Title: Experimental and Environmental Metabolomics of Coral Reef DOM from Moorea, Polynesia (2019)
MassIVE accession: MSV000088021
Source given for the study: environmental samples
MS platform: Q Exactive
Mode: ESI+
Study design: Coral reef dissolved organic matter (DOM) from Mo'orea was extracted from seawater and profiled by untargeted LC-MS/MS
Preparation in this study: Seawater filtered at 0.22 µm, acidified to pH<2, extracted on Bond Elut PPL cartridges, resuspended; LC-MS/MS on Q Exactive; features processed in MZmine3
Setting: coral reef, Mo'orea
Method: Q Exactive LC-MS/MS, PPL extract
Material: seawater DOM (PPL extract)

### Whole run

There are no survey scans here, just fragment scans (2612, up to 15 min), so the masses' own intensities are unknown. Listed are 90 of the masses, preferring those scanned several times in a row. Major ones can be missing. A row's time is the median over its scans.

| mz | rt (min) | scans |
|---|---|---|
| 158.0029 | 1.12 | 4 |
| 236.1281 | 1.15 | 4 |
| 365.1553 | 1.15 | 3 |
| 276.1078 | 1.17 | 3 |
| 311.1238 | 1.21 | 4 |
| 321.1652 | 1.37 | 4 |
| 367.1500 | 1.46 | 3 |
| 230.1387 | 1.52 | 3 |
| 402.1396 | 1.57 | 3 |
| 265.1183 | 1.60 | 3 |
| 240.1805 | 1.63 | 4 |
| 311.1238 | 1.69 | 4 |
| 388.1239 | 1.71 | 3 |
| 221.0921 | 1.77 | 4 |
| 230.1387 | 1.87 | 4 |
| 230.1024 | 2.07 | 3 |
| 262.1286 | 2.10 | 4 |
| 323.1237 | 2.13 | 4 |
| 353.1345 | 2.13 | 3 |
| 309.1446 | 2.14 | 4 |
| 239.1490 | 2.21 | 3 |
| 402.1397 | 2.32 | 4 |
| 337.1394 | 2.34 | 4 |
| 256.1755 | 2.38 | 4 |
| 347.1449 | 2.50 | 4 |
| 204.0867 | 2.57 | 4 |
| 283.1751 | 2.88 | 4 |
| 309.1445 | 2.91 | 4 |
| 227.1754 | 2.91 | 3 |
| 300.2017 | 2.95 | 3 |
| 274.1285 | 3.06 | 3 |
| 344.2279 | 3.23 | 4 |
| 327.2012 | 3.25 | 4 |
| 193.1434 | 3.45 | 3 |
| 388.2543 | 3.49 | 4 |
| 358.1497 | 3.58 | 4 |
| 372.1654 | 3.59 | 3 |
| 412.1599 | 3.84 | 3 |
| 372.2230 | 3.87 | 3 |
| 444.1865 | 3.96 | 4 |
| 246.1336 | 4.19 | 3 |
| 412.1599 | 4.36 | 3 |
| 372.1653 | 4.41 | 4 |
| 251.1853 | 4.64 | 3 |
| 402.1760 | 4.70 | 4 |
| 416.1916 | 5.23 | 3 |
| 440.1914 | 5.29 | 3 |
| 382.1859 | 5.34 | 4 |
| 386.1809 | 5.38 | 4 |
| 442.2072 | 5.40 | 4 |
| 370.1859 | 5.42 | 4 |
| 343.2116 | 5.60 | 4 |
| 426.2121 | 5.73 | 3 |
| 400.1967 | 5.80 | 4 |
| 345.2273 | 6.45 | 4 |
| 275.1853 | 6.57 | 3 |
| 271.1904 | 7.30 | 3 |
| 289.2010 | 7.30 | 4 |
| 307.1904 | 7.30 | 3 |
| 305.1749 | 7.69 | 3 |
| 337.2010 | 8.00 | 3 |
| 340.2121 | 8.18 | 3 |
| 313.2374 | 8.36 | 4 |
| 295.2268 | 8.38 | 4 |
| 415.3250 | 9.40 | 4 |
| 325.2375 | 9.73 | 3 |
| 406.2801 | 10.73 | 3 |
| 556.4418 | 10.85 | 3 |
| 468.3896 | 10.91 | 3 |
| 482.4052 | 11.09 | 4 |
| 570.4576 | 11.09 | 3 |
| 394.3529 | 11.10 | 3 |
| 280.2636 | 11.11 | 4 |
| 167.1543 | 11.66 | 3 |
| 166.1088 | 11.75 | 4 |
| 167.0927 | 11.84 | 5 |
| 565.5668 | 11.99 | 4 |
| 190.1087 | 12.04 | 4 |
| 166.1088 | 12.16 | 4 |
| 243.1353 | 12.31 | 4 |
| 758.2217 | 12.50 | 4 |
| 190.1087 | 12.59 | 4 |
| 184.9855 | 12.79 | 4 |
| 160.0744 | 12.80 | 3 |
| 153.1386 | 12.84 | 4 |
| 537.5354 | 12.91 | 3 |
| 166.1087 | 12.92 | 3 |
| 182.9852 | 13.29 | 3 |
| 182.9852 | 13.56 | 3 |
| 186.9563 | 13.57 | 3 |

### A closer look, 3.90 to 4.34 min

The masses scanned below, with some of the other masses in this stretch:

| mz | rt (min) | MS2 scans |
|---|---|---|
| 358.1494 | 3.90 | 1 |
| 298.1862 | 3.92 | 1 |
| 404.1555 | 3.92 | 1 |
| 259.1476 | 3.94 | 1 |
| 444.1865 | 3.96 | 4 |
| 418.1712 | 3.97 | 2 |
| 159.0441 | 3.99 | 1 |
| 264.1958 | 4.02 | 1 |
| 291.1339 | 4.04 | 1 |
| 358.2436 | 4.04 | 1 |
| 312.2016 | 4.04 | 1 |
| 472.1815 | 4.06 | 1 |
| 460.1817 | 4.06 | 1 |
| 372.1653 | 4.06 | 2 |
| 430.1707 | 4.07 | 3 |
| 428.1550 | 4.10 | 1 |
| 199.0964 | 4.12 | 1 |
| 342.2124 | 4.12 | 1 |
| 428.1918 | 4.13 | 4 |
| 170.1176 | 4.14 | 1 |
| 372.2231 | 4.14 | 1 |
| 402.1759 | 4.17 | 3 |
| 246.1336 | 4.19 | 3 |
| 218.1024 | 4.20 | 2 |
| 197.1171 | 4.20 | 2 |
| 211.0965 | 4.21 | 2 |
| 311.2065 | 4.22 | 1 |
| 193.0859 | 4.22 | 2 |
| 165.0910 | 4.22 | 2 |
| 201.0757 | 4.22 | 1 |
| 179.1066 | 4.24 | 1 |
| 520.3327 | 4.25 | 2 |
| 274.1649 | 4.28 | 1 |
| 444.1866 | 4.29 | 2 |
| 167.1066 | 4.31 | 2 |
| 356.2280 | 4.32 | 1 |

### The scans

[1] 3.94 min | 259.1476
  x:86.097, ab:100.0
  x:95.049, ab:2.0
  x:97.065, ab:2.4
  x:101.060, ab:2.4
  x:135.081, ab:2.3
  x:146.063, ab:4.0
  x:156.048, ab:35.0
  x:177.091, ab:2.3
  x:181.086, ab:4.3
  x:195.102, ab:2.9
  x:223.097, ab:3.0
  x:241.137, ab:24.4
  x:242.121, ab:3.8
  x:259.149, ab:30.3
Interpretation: Ion C12H23N2O2S+, likely [M+H]+ of C12H22N2O2S; structure open.
Annotated peaks: m/z 86.097 C5H12N+; m/z 146.063 C6H12NOS+; m/z 156.048 C7H10NOS+; m/z 241.137 C12H21N2OS+ (loss of H2O); m/z 259.149 C12H23N2O2S+ (precursor)

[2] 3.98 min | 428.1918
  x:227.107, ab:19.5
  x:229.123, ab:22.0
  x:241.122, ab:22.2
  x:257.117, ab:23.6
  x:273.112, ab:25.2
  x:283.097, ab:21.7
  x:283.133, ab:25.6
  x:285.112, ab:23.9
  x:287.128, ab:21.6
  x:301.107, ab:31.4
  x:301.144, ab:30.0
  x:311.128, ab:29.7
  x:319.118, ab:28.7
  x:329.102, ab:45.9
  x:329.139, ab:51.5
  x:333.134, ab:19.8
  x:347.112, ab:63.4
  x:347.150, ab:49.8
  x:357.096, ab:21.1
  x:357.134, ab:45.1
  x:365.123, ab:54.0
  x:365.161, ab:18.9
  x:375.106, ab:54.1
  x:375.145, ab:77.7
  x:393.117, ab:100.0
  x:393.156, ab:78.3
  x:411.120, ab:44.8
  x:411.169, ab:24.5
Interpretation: Ion C20H30NO9+, likely [M+NH4]+ of C20H26O9; structure open.
Annotated peaks: m/z 227.107 C15H15O2+; m/z 229.123 C15H17O2+; m/z 283.097 C17H15O4+; m/z 283.133 C18H19O3+; m/z 285.112 C17H17O4+; m/z 287.128 C17H19O4+; m/z 301.107 C17H17O5+; m/z 301.144 C18H21O4+; m/z 311.128 C19H19O4+; m/z 319.118 C17H19O6+; m/z 329.102 C18H17O6+; m/z 329.139 C19H21O5+; m/z 333.134 C18H21O6+; m/z 347.112 C18H19O7+; m/z 347.150 C19H23O6+; m/z 357.134 C20H21O6+; m/z 365.123 C18H21O8+; m/z 375.145 C20H23O7+ (loss of 2 H2O + NH3)

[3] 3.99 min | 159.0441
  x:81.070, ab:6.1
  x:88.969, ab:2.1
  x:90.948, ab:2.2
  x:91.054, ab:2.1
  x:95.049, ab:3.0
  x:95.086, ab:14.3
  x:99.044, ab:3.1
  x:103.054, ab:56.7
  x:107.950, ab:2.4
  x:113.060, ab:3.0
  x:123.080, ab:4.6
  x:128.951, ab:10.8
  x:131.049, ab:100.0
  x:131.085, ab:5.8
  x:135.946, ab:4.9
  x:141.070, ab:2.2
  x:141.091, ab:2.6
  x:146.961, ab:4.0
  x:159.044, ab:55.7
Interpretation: Composition C10H7O2+; not identified further.
Annotated peaks: m/z 103.054 C8H7+ (loss of C2O2); m/z 131.049 C9H7O+ (loss of CO); m/z 159.044 C10H7O2+ (precursor)
Candidates for C10H6O2 [M+H]+, with the chance of each: 1,2-Naphthoquinone, O=C1C=Cc2ccccc2C1=O 0.20; 1,4-Naphthoquinone, O=C1C=CC(=O)c2ccccc21 0.07; 3-methylideneindene-1,2-dione, C=C1C(=O)C(=O)c2ccccc21 0.05; not listed 0.68

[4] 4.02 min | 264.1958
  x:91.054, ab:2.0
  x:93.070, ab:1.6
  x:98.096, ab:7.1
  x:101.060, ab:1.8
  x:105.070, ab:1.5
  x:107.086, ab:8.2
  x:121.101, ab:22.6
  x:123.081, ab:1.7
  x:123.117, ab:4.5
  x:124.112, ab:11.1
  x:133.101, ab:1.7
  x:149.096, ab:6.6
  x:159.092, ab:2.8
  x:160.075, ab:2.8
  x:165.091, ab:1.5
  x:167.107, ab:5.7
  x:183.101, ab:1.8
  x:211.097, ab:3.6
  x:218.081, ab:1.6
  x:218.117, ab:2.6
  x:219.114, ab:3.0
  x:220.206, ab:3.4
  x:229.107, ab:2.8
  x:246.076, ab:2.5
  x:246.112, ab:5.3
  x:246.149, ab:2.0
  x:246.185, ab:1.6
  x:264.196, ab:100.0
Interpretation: Composition C16H26NO2+; not identified further.
Annotated peaks: m/z 91.054 C7H7+; m/z 93.070 C7H9+; m/z 98.096 C6H12N+; m/z 101.060 C5H9O2+; m/z 105.070 C8H9+; m/z 107.086 C8H11+; m/z 121.101 C9H13+; m/z 123.081 C8H11O+; m/z 123.117 C9H15+; m/z 124.112 C8H14N+; m/z 133.101 C10H13+; m/z 149.096 C10H13O+; m/z 165.091 C10H13O2+ (loss of C6H13N); m/z 167.107 C10H15O2+ (loss of C6H11N); m/z 220.206 C15H26N+ (loss of CO2); m/z 246.185 C16H24NO+ (loss of H2O); m/z 264.196 C16H26NO2+ (precursor)

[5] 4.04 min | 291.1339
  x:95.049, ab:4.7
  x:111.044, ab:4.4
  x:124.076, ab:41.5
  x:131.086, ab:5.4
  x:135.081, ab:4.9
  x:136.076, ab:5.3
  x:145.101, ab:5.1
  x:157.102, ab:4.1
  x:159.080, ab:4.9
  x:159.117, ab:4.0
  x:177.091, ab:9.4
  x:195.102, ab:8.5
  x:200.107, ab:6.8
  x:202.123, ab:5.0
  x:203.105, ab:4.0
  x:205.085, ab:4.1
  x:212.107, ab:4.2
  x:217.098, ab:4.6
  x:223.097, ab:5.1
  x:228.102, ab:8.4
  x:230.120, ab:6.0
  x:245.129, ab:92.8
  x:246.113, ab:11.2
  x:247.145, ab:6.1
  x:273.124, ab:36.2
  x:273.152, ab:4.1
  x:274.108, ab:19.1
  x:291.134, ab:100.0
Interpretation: Composition C15H19N2O4+; not identified further.
Annotated peaks: m/z 95.049 C6H7O+; m/z 111.044 C6H7O2+; m/z 124.076 C7H10NO+; m/z 131.086 C10H11+; m/z 135.081 C9H11O+; m/z 136.076 C8H10NO+; m/z 145.101 C11H13+; m/z 157.102 C12H13+; m/z 159.080 C11H11O+; m/z 159.117 C12H15+; m/z 177.091 C11H13O2+; m/z 195.102 C11H15O3+ (loss of C4H4N2O); m/z 200.107 C13H14NO+ (loss of C2H5NO3); m/z 202.123 C13H16NO+ (loss of C2H3NO3); m/z 212.107 C14H14NO+ (loss of CH5NO3); m/z 217.098 C12H13N2O2+ (loss of C3H6O2); m/z 223.097 C12H15O4+ (loss of C3H4N2); m/z 228.102 C14H14NO2+ (loss of CH5NO2); m/z 245.129 C14H17N2O2+ (loss of CH2O2); m/z 246.113 C14H16NO3+ (loss of CH3NO); m/z 247.145 C14H19N2O2+ (loss of CO2); m/z 273.124 C15H17N2O3+ (loss of H2O); m/z 274.108 C15H16NO4+ (loss of NH3); m/z 291.134 C15H19N2O4+ (precursor)

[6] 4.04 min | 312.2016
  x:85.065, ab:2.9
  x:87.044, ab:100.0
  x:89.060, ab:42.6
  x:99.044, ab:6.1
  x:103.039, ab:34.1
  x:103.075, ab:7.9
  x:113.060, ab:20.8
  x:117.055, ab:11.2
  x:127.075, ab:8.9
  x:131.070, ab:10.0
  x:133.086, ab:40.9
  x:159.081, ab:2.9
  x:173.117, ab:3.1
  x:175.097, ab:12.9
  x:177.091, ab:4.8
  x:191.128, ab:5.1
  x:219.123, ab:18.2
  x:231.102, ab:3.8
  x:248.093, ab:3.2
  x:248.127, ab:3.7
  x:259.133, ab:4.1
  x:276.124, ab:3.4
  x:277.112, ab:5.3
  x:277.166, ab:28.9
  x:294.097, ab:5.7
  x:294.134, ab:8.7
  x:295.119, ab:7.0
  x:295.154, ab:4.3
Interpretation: Ion C13H30NO7+, likely [M+NH4]+ of C13H26O7; structure open.
Annotated peaks: m/z 87.044 C4H7O2+; m/z 89.060 C4H9O2+; m/z 99.044 C5H7O2+; m/z 103.039 C4H7O3+; m/z 103.075 C5H11O2+; m/z 113.060 C6H9O2+; m/z 117.055 C5H9O3+; m/z 127.075 C7H11O2+; m/z 131.070 C6H11O3+; m/z 133.086 C6H13O3+; m/z 191.128 C9H19O4+; m/z 219.123 C10H19O5+

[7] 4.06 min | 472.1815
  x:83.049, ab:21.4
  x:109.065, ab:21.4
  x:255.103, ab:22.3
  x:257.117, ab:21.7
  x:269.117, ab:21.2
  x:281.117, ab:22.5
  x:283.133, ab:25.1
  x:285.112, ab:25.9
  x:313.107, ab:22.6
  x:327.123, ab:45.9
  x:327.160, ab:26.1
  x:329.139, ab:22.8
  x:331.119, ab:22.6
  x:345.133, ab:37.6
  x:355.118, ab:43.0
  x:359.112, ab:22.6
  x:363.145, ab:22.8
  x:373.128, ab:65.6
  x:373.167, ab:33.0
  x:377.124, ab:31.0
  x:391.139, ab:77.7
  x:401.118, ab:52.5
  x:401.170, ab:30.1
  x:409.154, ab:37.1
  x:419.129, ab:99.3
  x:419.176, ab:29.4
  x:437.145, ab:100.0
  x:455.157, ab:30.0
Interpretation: Composition C21H30NO11+; not identified further.
Annotated peaks: m/z 83.049 C5H7O+; m/z 109.065 C7H9O+; m/z 255.103 C19H13N+•; m/z 257.117 C16H17O3+; m/z 281.117 C18H17O3+; m/z 283.133 C18H19O3+; m/z 313.107 C18H17O5+; m/z 327.123 C19H19O5+; m/z 327.160 C20H23O4+; m/z 329.139 C19H21O5+; m/z 345.133 C19H21O6+; m/z 355.118 C20H19O6+; m/z 359.112 C19H19O7+; m/z 363.145 C19H23O7+; m/z 373.128 C20H21O7+; m/z 377.124 C19H21O8+; m/z 391.139 C20H23O8+; m/z 437.145 C21H25O10+ (loss of H2O + NH3)

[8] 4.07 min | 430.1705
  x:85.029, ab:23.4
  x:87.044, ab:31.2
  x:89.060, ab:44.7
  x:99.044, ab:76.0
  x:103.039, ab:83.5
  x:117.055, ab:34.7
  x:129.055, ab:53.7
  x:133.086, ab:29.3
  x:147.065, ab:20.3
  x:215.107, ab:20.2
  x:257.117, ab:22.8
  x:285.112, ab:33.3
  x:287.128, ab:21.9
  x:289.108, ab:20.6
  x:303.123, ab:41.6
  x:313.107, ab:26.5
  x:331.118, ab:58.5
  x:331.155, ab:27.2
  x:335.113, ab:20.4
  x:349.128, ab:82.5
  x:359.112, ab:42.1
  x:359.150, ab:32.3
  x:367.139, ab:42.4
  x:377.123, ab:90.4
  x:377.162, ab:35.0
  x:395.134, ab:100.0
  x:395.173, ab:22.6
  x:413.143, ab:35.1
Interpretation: Ion C19H28NO10+, likely [M+NH4]+ of C19H24O10; structure open.
Annotated peaks: m/z 85.029 C4H5O2+; m/z 87.044 C4H7O2+; m/z 89.060 C4H9O2+; m/z 99.044 C5H7O2+; m/z 103.039 C4H7O3+; m/z 117.055 C5H9O3+; m/z 129.055 C6H9O3+; m/z 133.086 C6H13O3+; m/z 147.065 C6H11O4+; m/z 215.107 C14H15O2+; m/z 257.117 C16H17O3+; m/z 285.112 C17H17O4+; m/z 287.128 C17H19O4+; m/z 289.108 C16H17O5+; m/z 303.123 C17H19O5+; m/z 313.107 C18H17O5+; m/z 331.118 C18H19O6+; m/z 335.113 C17H19O7+; m/z 349.128 C18H21O7+; m/z 359.112 C19H19O7+; m/z 367.139 C18H23O8+ (loss of CH5NO2); m/z 377.123 C19H21O8+ (loss of 2 H2O + NH3); m/z 395.134 C19H23O9+ (loss of H2O + NH3); m/z 413.143 C19H25O10+ (loss of NH3)

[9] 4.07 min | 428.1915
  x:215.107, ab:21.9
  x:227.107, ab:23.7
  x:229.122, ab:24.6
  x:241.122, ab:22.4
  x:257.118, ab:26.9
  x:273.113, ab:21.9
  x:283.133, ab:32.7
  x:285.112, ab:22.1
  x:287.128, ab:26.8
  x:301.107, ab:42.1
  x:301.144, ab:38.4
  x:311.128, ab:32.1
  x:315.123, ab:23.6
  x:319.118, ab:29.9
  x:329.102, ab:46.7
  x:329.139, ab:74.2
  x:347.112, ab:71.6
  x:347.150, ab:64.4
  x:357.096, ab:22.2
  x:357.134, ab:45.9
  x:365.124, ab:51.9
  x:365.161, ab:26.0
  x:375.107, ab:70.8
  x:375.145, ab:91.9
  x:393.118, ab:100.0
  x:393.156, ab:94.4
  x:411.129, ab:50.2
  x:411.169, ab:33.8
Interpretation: Ion C20H30NO9+, likely [M+NH4]+ of C20H26O9; structure open.
Annotated peaks: m/z 215.107 C14H15O2+; m/z 227.107 C15H15O2+; m/z 229.122 C15H17O2+; m/z 283.133 C18H19O3+; m/z 285.112 C17H17O4+; m/z 287.128 C17H19O4+; m/z 301.107 C17H17O5+; m/z 301.144 C18H21O4+; m/z 311.128 C19H19O4+; m/z 315.123 C18H19O5+; m/z 319.118 C17H19O6+; m/z 329.102 C18H17O6+; m/z 329.139 C19H21O5+; m/z 347.112 C18H19O7+; m/z 347.150 C19H23O6+; m/z 357.134 C20H21O6+; m/z 365.124 C18H21O8+; m/z 375.145 C20H23O7+ (loss of 2 H2O + NH3)

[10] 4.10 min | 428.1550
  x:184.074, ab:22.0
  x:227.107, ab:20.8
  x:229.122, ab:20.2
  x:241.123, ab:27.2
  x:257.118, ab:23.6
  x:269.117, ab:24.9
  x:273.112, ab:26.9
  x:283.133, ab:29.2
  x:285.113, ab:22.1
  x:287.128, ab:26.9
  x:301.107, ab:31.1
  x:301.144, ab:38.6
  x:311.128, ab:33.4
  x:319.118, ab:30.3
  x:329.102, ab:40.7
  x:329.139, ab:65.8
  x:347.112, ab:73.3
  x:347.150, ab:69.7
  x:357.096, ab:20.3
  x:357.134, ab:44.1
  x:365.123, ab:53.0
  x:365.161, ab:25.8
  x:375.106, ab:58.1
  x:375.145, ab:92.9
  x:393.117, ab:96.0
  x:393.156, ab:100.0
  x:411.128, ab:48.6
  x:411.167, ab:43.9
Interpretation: Ion C19H26NO10+, likely [M+NH4]+ of C19H22O10; structure open.
Annotated peaks: m/z 227.107 C15H15O2+; m/z 229.122 C15H17O2+; m/z 241.123 C16H17O2+; m/z 257.118 C16H17O3+; m/z 269.117 C17H17O3+; m/z 273.112 C16H17O4+; m/z 283.133 C18H19O3+; m/z 285.113 C17H17O4+; m/z 287.128 C17H19O4+; m/z 301.107 C17H17O5+; m/z 301.144 C18H21O4+; m/z 319.118 C17H19O6+; m/z 329.102 C18H17O6+; m/z 347.112 C18H19O7+; m/z 357.096 C19H17O7+; m/z 365.123 C18H21O8+ (loss of CH5NO2); m/z 393.117 C19H21O9+ (loss of H2O + NH3)

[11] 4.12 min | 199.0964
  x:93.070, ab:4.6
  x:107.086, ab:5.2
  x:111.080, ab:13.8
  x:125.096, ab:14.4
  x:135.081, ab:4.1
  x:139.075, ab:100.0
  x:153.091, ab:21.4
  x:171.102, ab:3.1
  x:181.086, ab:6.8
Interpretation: Ion C10H15O4+, likely [M+H]+ of C10H14O4; structure open.
Annotated peaks: m/z 93.070 C7H9+; m/z 107.086 C8H11+ (loss of C2H4O4); m/z 111.080 C7H11O+ (loss of C3H4O3); m/z 125.096 C8H13O+ (loss of C2H2O3); m/z 135.081 C9H11O+ (loss of CH2O2 + H2O); m/z 139.075 C8H11O2+ (loss of C2H4O2); m/z 153.091 C9H13O2+ (loss of CH2O2); m/z 181.086 C10H13O3+ (loss of H2O)

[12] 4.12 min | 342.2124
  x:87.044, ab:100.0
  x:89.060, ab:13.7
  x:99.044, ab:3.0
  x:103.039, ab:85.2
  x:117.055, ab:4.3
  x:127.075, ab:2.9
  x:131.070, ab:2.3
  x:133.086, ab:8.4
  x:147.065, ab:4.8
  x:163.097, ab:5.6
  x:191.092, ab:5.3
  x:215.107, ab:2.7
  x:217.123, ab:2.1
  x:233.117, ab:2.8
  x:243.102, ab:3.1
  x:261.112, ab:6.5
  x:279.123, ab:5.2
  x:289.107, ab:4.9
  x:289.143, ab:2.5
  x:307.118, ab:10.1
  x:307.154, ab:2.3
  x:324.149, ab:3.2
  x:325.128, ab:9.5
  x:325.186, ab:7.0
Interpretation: Ion C14H32NO8+, likely [M+NH4]+ of C14H28O8; structure open.
Annotated peaks: m/z 87.044 C4H7O2+; m/z 89.060 C4H9O2+; m/z 103.039 C4H7O3+; m/z 117.055 C5H9O3+; m/z 133.086 C6H13O3+; m/z 147.065 C6H11O4+; m/z 163.097 C7H15O4+; m/z 325.186 C14H29O8+ (loss of NH3)

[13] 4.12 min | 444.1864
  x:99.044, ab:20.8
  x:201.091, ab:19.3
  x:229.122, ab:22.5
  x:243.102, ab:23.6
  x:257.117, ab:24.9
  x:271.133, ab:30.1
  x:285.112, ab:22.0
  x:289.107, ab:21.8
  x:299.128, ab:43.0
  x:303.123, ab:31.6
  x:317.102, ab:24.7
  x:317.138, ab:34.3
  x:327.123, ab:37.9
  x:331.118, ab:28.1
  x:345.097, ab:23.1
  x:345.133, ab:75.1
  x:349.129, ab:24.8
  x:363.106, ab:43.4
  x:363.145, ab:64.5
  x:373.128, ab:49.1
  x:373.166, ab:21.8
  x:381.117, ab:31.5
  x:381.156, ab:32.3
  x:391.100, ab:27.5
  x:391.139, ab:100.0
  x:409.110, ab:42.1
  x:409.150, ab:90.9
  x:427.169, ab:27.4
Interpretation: Ion C20H30NO10+, likely [M+NH4]+ of C20H26O10; structure open.
Annotated peaks: m/z 99.044 C5H7O2+; m/z 201.091 C13H13O2+; m/z 229.122 C15H17O2+; m/z 243.102 C15H15O3+; m/z 271.133 C17H19O3+; m/z 285.112 C17H17O4+; m/z 299.128 C18H19O4+; m/z 303.123 C17H19O5+; m/z 317.102 C17H17O6+; m/z 317.138 C18H21O5+; m/z 327.123 C19H19O5+; m/z 331.118 C18H19O6+; m/z 345.097 C18H17O7+; m/z 345.133 C19H21O6+; m/z 349.129 C18H21O7+; m/z 363.145 C19H23O7+; m/z 373.128 C20H21O7+; m/z 391.139 C20H23O8+ (loss of 2 H2O + NH3); m/z 409.150 C20H25O9+ (loss of H2O + NH3)

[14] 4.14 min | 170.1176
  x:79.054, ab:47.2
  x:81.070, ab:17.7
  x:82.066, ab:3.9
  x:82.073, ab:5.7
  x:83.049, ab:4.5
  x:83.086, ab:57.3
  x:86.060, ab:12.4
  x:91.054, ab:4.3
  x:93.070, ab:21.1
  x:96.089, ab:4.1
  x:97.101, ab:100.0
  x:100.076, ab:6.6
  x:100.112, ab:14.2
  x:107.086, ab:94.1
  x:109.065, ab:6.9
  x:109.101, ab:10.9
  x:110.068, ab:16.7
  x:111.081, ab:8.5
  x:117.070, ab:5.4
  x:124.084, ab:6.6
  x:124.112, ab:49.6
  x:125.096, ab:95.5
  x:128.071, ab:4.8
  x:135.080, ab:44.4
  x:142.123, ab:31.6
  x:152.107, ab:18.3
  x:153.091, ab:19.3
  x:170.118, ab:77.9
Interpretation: Composition C9H16NO2+; not identified further.
Annotated peaks: m/z 79.054 C6H7+ (loss of C3H9NO2); m/z 81.070 C6H9+ (loss of C3H7NO2); m/z 83.049 C5H7O+ (loss of C4H9NO); m/z 83.086 C6H11+ (loss of C3H5NO2); m/z 86.060 C4H8NO+ (loss of C5H8O); m/z 91.054 C7H7+; m/z 93.070 C7H9+ (loss of C2H7NO2); m/z 97.101 C7H13+ (loss of C2H3NO2); m/z 100.076 C5H10NO+ (loss of C4H6O); m/z 100.112 C6H14N+ (loss of C3H2O2); m/z 107.086 C8H11+ (loss of CH5NO2); m/z 109.065 C7H9O+ (loss of C2H7NO); m/z 109.101 C8H13+ (loss of CH3NO2); m/z 111.081 C7H11O+ (loss of C2H5NO); m/z 117.070 C9H9+ (loss of 2 H2O + NH3); m/z 124.112 C8H14N+ (loss of CH2O2); m/z 125.096 C8H13O+ (loss of CH3NO); m/z 128.071 C6H10NO2+ (loss of C3H6); m/z 135.080 C9H11O+ (loss of H2O + NH3); m/z 142.123 C8H16NO+ (loss of CO); m/z 152.107 C9H14NO+ (loss of H2O); m/z 153.091 C9H13O2+ (loss of NH3); m/z 170.118 C9H16NO2+ (precursor)
Candidates for C9H17NO3 [M+H-H2O]+, with the chance of each: 9-amino-9-oxononanoic acid, NC(=O)CCCCCCCC(=O)O 0.10; not listed 0.90

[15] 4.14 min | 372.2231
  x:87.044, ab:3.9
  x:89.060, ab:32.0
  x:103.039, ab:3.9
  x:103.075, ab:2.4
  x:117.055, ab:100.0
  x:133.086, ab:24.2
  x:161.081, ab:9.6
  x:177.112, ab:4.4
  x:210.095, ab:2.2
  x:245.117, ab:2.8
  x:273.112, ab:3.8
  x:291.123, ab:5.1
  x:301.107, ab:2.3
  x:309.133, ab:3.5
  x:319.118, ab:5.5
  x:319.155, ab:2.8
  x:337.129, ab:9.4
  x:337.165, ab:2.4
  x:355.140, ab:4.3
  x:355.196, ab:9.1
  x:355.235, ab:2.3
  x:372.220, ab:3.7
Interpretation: [M+NH4]+ of C15H30O9, probably COC(=O)COCCOCCOCCOCCOCCOCCO. Class: Carboxylic acids and derivatives.
Annotated peaks: m/z 89.060 C4H9O2+ from *CCOCCO; m/z 117.055 C5H9O3+; m/z 133.086 C6H13O3+ from *CCOCCOCCO; m/z 161.081 C7H13O4+; m/z 177.112 C8H17O4+ from *CCOCCOCCOCCO; m/z 355.196 C15H31O9+ (loss of NH3); m/z 372.220 C15H34NO9+ (precursor)
Candidates for C15H30O9 [M+NH4]+, with the chance of each: COC(=O)COCCOCCOCCOCCOCCOCCO 0.71; O=C(O)CCOCCOCCOCCOCCOCCOCCO 0.05; not listed 0.24

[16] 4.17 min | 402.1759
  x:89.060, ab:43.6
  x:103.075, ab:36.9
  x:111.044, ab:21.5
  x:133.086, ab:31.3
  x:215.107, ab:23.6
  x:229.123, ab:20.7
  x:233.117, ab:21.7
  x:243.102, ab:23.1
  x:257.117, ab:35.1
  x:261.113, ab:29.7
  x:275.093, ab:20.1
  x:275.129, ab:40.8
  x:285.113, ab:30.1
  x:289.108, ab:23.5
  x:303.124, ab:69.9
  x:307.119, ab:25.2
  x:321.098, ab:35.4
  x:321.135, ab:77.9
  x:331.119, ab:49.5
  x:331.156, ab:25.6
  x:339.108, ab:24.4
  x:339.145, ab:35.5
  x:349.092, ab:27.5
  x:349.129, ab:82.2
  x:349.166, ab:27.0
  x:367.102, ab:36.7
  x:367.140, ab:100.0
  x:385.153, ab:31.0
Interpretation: Ion C18H28NO9+, likely [M+NH4]+ of C18H24O9; structure open.
Annotated peaks: m/z 89.060 C4H9O2+; m/z 103.075 C5H11O2+; m/z 111.044 C6H7O2+; m/z 133.086 C6H13O3+; m/z 215.107 C14H15O2+; m/z 229.123 C15H17O2+; m/z 233.117 C14H17O3+; m/z 243.102 C15H15O3+; m/z 257.117 C16H17O3+; m/z 261.113 C15H17O4+; m/z 275.129 C16H19O4+; m/z 285.113 C17H17O4+; m/z 303.124 C17H19O5+; m/z 307.119 C16H19O6+; m/z 321.098 C16H17O7+; m/z 331.119 C18H19O6+; m/z 339.108 C16H19O8+; m/z 349.129 C18H21O7+ (loss of 2 H2O + NH3)

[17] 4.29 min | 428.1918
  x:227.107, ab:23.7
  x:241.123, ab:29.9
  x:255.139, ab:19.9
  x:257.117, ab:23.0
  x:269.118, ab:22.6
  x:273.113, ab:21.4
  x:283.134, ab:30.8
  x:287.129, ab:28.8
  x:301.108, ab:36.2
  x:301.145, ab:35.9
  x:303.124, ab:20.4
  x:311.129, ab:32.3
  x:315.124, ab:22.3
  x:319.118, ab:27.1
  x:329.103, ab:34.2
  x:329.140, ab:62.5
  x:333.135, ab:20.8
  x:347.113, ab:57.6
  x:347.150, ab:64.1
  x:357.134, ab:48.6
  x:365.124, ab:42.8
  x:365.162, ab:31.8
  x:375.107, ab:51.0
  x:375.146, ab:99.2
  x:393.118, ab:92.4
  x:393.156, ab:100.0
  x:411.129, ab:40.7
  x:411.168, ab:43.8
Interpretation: Ion C20H30NO9+, likely [M+NH4]+ of C20H26O9; structure open.

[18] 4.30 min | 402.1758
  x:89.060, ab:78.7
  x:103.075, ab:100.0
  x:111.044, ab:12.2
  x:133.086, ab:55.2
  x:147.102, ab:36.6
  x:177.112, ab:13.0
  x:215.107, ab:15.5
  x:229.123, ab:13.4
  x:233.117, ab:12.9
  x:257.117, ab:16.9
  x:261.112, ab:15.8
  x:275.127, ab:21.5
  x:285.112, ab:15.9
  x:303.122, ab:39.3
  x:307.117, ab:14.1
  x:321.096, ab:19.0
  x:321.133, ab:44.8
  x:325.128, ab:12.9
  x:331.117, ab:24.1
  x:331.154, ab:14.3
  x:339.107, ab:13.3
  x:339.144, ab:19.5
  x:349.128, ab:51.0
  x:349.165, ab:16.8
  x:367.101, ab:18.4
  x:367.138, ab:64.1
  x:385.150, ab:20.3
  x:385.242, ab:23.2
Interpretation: Ion C18H28NO9+, likely [M+NH4]+ of C18H24O9; structure open.
Annotated peaks: m/z 89.060 C4H9O2+; m/z 103.075 C5H11O2+; m/z 111.044 C6H7O2+; m/z 133.086 C6H13O3+; m/z 147.102 C7H15O3+; m/z 177.112 C8H17O4+; m/z 215.107 C14H15O2+; m/z 229.123 C15H17O2+; m/z 233.117 C14H17O3+; m/z 257.117 C16H17O3+; m/z 261.112 C15H17O4+; m/z 275.127 C16H19O4+; m/z 285.112 C17H17O4+; m/z 303.122 C17H19O5+; m/z 307.117 C16H19O6+; m/z 321.096 C16H17O7+; m/z 321.133 C17H21O6+; m/z 325.128 C16H21O7+ (loss of C2H7NO2); m/z 331.117 C18H19O6+; m/z 339.107 C16H19O8+; m/z 339.144 C17H23O7+ (loss of CH5NO2); m/z 349.128 C18H21O7+ (loss of 2 H2O + NH3); m/z 367.138 C18H23O8+ (loss of H2O + NH3); m/z 385.150 C18H25O9+ (loss of NH3)

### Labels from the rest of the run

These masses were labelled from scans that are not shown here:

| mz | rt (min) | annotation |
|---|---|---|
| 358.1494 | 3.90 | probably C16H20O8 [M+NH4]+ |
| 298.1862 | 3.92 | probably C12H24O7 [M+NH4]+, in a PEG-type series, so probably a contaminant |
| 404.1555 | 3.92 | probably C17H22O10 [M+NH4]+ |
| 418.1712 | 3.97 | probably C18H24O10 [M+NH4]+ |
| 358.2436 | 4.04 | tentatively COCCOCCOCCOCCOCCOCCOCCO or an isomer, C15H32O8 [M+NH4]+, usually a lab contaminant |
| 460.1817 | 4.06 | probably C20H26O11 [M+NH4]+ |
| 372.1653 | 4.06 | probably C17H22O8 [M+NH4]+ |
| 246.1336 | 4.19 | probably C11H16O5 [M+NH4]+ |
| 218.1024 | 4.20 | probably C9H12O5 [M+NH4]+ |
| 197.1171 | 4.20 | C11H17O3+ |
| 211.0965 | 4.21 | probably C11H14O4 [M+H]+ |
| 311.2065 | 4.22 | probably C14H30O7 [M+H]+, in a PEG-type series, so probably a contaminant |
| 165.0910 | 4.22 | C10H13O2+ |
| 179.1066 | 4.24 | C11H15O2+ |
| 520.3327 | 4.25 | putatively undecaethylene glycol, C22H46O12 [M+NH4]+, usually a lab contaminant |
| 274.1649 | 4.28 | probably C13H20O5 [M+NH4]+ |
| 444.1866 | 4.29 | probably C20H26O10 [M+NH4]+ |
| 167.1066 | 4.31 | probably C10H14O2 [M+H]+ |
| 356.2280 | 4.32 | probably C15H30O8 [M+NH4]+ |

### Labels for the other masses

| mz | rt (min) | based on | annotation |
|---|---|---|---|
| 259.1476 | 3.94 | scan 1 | probably C12H22N2O2S [M+H]+ |
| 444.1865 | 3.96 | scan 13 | probably C20H26O10 [M+NH4]+ |
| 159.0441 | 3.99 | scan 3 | C10H7O2+ |
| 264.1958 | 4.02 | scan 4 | C16H26NO2+ |
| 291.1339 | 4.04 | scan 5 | C15H19N2O4+ |
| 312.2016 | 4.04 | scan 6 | probably C13H26O7 [M+NH4]+ |
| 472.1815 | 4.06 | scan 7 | C21H30NO11+ |
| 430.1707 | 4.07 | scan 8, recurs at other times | probably C19H24O10 [M+NH4]+ (perhaps background, or a peak's tail) |
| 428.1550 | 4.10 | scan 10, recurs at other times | probably C19H22O10 [M+NH4]+ (perhaps background, or a peak's tail) |
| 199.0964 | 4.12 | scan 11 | probably C10H14O4 [M+H]+ |
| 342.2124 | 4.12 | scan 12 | probably C14H28O8 [M+NH4]+, in a PEG-type series, so probably a contaminant |
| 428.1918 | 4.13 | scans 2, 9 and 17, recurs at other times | probably C20H26O9 [M+NH4]+ (perhaps background, or a peak's tail) |
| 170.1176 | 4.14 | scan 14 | C9H16NO2+ |
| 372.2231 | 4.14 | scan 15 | likely COC(=O)COCCOCCOCCOCCOCCOCCO, C15H30O9 [M+NH4]+, usually a lab contaminant |
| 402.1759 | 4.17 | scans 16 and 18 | probably C18H24O9 [M+NH4]+ |
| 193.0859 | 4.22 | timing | probably [M+H-H2O]+ of the molecule that gives 211.0965 (C11H14O4) |
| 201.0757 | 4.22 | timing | probably [M+H]+ of the molecule that gives 218.1024 (C9H12O5) |

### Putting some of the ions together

- At 4.20 min, 2 masses probably come from one molecule, C9H12O5: 218.1024 [M+NH4]+ and 201.0757 [M+H]+.
- At 4.21 min, 2 masses probably come from one molecule, C11H14O4: 211.0965 [M+H]+ and 193.0859 [M+H-H2O]+.